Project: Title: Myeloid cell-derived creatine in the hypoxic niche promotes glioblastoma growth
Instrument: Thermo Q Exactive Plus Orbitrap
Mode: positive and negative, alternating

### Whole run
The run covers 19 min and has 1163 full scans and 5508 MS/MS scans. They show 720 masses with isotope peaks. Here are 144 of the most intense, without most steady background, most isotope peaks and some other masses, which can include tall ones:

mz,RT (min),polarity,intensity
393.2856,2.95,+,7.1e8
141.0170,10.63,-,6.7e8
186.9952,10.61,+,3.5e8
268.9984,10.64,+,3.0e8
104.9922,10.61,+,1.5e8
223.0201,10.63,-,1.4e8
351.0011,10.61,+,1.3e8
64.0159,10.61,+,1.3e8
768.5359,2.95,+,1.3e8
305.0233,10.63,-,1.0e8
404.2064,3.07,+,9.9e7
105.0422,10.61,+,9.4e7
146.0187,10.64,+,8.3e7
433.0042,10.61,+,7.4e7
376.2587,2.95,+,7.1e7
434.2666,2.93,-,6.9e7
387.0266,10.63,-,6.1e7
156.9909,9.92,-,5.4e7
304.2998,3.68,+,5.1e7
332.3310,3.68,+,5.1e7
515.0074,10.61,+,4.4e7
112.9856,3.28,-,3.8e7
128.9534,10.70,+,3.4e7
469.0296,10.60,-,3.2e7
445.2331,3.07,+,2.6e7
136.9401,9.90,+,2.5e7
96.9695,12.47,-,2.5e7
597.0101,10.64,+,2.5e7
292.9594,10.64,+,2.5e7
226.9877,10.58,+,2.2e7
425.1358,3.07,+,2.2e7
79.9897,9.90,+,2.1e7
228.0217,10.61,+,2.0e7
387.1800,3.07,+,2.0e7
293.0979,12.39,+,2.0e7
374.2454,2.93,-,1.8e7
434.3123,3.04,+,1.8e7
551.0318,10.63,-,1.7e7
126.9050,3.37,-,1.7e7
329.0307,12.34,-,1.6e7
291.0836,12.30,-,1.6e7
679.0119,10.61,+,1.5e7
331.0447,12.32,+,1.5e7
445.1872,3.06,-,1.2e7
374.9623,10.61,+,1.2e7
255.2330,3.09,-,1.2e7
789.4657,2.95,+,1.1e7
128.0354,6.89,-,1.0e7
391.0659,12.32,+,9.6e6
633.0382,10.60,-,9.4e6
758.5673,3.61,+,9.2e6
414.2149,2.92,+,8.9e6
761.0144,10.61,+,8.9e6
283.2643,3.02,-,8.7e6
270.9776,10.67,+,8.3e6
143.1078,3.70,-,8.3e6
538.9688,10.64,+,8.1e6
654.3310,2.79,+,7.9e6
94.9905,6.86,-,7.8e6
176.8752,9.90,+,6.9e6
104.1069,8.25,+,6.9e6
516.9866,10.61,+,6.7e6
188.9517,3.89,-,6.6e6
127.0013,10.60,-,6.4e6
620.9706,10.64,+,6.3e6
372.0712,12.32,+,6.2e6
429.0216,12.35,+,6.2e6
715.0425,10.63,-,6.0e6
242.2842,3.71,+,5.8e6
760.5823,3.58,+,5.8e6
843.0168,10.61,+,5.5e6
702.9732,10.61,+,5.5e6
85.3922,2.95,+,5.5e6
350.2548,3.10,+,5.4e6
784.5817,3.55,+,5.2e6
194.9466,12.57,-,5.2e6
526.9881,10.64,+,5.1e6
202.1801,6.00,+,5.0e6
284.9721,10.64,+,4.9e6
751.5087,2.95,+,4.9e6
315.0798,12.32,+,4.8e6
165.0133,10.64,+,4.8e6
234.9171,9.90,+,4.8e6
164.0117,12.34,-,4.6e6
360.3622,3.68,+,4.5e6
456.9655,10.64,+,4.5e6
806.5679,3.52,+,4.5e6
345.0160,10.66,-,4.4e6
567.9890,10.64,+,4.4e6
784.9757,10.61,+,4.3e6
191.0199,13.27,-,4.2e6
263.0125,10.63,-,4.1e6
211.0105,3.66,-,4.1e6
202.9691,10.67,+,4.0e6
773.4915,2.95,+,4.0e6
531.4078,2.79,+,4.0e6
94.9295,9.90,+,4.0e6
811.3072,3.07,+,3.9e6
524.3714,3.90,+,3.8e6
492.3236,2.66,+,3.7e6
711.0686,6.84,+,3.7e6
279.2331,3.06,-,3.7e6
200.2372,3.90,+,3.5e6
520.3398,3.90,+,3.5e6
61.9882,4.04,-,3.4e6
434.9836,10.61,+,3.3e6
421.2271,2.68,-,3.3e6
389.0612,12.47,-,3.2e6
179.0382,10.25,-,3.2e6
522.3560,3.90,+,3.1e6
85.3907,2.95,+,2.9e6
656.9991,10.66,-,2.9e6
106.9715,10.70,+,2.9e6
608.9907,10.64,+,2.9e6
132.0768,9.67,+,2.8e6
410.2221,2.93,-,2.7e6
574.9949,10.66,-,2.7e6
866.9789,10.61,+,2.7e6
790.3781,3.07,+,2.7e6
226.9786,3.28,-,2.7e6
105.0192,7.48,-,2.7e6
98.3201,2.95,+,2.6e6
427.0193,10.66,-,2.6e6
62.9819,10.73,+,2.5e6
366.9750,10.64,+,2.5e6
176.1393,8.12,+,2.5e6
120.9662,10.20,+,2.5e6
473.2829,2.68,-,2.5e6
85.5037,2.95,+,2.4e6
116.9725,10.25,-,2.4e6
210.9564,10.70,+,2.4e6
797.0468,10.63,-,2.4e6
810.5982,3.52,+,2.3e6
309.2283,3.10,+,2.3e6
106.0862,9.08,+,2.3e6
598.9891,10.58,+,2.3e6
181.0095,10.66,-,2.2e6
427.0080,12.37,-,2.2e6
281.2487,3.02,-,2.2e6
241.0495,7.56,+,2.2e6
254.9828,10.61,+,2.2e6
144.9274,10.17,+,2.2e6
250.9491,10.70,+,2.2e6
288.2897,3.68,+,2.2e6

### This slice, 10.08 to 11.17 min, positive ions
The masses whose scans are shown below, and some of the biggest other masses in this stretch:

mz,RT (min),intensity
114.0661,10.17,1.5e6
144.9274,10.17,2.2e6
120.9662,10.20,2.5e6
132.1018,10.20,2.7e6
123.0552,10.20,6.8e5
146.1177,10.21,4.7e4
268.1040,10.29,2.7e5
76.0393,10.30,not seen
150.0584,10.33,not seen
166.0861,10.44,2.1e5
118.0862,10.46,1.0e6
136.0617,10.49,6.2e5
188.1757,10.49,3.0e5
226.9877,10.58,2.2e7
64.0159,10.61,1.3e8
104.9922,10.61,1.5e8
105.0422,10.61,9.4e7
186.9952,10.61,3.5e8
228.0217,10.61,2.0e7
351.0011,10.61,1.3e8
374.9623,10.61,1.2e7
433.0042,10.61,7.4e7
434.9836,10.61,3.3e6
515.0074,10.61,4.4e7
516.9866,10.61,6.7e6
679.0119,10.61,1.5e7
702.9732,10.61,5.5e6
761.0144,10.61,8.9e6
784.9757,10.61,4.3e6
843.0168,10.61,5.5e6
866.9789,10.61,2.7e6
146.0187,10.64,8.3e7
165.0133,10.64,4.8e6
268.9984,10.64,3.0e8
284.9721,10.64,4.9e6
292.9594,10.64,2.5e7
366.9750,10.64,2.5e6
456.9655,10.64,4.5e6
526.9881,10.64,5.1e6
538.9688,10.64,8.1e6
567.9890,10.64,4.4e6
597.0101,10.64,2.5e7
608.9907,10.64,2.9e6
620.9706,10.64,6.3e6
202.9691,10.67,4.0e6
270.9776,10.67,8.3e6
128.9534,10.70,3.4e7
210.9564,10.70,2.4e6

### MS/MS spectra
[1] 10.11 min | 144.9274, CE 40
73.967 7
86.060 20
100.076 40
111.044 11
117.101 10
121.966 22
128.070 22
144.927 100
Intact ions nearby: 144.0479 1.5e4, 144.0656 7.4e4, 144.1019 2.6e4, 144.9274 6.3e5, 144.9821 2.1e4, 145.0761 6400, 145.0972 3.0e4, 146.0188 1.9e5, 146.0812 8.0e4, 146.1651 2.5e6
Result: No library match. No confident formula.

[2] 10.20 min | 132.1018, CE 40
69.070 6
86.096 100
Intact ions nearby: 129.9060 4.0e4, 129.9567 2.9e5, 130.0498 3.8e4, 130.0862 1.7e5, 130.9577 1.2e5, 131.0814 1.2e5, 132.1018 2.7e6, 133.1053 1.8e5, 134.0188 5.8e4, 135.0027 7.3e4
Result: Tentatively Isoleucine, CCC(C)C(N)C(=O)O or a related isomer (C6H13NO2, [M+H]+). (p = 0.53). Class: Carboxylic acids and derivatives.
Fragment ions:
  m/z 69.070 C5H9+
  m/z 86.096 C5H12N+

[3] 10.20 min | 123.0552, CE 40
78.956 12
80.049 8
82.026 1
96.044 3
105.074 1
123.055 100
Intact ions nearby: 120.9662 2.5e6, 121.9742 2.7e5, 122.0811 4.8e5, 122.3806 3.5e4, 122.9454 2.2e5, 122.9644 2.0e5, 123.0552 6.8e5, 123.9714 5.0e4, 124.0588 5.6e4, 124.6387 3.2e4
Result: Likely formula C6H6N2O ([M+H]+, ion C6H7N2O+).

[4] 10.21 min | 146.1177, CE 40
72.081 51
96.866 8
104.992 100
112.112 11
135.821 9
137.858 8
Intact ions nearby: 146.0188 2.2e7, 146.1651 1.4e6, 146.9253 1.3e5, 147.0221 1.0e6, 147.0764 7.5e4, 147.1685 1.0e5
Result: Ion formula probably C7H16NO2+. Some main peaks are unassigned, so the spectrum may be mixed. The spectrum may be mixed.

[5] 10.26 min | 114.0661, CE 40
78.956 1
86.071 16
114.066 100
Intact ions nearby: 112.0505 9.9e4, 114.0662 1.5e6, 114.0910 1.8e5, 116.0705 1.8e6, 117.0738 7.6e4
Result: [M+H]+ of C4H7N3O; best candidate, uncertain: Creatinine, CN1CC(=O)NC1=N. This scan alone may not settle the call. (p = 0.59).
Candidates, with the chance of each:
  Creatinine, CN1CC(=O)NC1=N as [M+H]+: 59%
  Creatine, CN(CC(=O)O)C(=N)N as [M+H-H2O]+: 3%
  none of these: 38%
Fragment ions:
  m/z 86.071 C3H8N3+
  m/z 114.066 precursor

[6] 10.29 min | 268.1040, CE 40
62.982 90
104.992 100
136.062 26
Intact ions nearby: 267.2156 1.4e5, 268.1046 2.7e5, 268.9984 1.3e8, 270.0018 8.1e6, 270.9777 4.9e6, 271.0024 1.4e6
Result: Likely Adenosine, Nc1ncnc2c1ncn2C1OC(CO)C(O)C1O or a close isomer (C10H13N5O4, [M+H]+). (p = 0.79).
Candidates for C10H13N5O4 [M+H]+, with the chance of each:
  Adenosine, Nc1ncnc2c1ncn2C1OC(CO)C(O)C1O: 35%
  none of these: 65%
Fragment ions:
  m/z 136.062 C5H6N5+

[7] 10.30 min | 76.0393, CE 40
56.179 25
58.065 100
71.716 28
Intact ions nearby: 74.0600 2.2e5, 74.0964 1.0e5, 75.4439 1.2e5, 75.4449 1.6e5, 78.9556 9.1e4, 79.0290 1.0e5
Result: The ion is C2H6NO2+. This scan alone may not settle the call. Some main peaks are unassigned, so the spectrum may be mixed.

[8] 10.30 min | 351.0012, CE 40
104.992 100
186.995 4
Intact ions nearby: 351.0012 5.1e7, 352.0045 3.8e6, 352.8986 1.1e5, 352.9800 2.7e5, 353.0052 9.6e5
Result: Likely salt cluster ion: C8H12O8Na5+. (p = 0.93)

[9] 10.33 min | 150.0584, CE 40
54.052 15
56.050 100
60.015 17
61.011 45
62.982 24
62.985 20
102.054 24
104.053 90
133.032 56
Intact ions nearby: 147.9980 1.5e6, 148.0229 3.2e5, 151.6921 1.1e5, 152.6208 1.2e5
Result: Methionine, C5H11NO2S, [M+H]+, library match (level 2). SMILES CSCCC(N)C(=O)O. Class: Organic acids and derivatives > Carboxylic acids and derivatives.
Fragment ions:
  m/z 56.050 C3H6N+
  m/z 61.011 C2H5S+
  m/z 102.054 C4H8NO2+
  m/z 104.053 C4H10NS+
  m/z 133.032 C5H9O2S+

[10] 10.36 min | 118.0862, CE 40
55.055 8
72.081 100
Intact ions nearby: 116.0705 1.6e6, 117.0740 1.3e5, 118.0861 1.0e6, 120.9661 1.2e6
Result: The ion is C5H12NO2+. (p = 1.00).
Fragment ions:
  m/z 55.055 C4H7+
  m/z 72.081 C4H10N+

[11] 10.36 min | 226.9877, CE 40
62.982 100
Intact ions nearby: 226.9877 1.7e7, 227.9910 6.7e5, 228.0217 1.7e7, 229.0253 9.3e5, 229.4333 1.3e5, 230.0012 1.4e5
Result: Likely salt cluster ion: C4H7O5Na4+. (p = 0.97)

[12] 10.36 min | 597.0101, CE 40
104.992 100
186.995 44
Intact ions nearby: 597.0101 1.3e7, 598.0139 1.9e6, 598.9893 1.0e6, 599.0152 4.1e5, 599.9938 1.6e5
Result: Likely salt cluster ion: C14H21O14Na8+. (p = 0.92)

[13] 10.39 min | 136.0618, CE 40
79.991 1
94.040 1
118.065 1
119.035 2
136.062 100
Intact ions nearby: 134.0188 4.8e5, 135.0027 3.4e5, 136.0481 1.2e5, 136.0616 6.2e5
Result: The ion is C5H6N5+. (p = 1.00).
Fragment ions:
  m/z 94.040 C4H4N3+
  m/z 119.035 C5H3N4+
  m/z 136.062 precursor

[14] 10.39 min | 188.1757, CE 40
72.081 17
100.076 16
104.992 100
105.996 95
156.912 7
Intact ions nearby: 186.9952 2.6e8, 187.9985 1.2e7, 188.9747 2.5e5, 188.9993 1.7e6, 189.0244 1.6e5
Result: Ion formula probably C9H22N3O+. Some main peaks are unassigned, so the spectrum may be mixed.

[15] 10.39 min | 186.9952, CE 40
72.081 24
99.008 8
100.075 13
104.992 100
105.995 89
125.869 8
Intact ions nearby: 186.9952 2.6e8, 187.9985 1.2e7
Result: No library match. No confident formula.

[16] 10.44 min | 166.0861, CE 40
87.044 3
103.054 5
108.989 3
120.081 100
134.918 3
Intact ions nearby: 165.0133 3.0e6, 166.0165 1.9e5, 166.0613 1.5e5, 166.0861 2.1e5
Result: Likely formula C9H11NO2 ([M+H]+, ion C9H12NO2+). (p = 0.96).
Candidates for C9H11NO2 [M+H]+, with the chance of each:
  Phenylalanine, NC(Cc1ccccc1)C(=O)O: 35%
  Atrolactamide, CC(O)(C(N)=O)c1ccccc1: 3%
  none of these: 62%
Fragment ions:
  m/z 103.054 C8H7+
  m/z 120.081 C8H10N+

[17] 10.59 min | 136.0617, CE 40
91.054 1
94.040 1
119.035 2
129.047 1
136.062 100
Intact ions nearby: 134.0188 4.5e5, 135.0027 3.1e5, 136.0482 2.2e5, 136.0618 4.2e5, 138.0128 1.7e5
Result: The ion is C5H6N5+. (p = 1.00).
Fragment ions:
  m/z 94.040 C4H4N3+
  m/z 119.035 C5H3N4+
  m/z 136.062 precursor

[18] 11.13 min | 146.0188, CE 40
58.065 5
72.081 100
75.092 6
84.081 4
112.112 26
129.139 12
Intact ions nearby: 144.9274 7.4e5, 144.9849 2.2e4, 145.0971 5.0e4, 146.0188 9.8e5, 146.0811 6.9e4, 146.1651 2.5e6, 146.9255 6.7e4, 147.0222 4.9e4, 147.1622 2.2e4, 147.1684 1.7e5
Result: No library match. No confident formula. The spectrum may be mixed.

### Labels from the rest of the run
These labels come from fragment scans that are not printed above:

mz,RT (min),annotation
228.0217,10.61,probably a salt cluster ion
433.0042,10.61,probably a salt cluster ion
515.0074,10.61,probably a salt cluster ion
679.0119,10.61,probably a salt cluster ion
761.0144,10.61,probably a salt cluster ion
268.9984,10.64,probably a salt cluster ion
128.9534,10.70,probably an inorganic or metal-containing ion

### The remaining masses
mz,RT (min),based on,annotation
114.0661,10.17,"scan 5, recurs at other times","tentatively Creatinine, C4H7N3O [M+H]+ (perhaps background, or a peak's tail)"
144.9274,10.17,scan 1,unknown
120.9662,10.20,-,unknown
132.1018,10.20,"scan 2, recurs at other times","tentatively Isoleucine or an isomer, C6H13NO2 [M+H]+ (perhaps background, or a peak's tail)"
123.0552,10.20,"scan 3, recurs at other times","probably C6H6N2O [M+H]+ (perhaps background, or a peak's tail)"
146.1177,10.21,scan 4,tentatively C7H16NO2+ (the spectrum may be mixed)
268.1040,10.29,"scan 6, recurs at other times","likely Adenosine or an isomer, C10H13N5O4 [M+H]+ (perhaps background, or a peak's tail)"
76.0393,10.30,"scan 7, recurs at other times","probably C2H6NO2+ (the spectrum may be mixed) (not in the survey scan, so doubtful) (perhaps background, or a peak's tail)"
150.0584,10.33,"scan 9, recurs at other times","putatively Methionine, C5H11NO2S [M+H]+ (not in the survey scan, so doubtful) (perhaps background, or a peak's tail)"
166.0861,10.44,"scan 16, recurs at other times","probably C9H11NO2 [M+H]+ (perhaps background, or a peak's tail)"
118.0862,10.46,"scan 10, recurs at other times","C5H12NO2+ (perhaps background, or a peak's tail)"
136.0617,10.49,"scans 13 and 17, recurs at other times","C5H6N5+ (perhaps background, or a peak's tail)"
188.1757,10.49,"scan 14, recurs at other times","tentatively C9H22N3O+ (the spectrum may be mixed) (perhaps background, or a peak's tail)"
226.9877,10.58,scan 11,probably a salt cluster ion
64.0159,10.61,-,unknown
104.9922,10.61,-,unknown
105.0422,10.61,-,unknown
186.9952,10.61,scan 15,unknown
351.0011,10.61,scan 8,probably a salt cluster ion
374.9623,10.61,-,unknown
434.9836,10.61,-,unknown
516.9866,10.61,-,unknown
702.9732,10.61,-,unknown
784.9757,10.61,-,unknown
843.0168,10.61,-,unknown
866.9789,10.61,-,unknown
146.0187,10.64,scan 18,unknown
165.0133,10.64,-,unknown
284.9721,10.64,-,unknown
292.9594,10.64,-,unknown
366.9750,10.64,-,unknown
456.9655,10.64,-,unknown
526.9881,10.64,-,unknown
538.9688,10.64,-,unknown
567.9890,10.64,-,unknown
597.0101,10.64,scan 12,probably a salt cluster ion
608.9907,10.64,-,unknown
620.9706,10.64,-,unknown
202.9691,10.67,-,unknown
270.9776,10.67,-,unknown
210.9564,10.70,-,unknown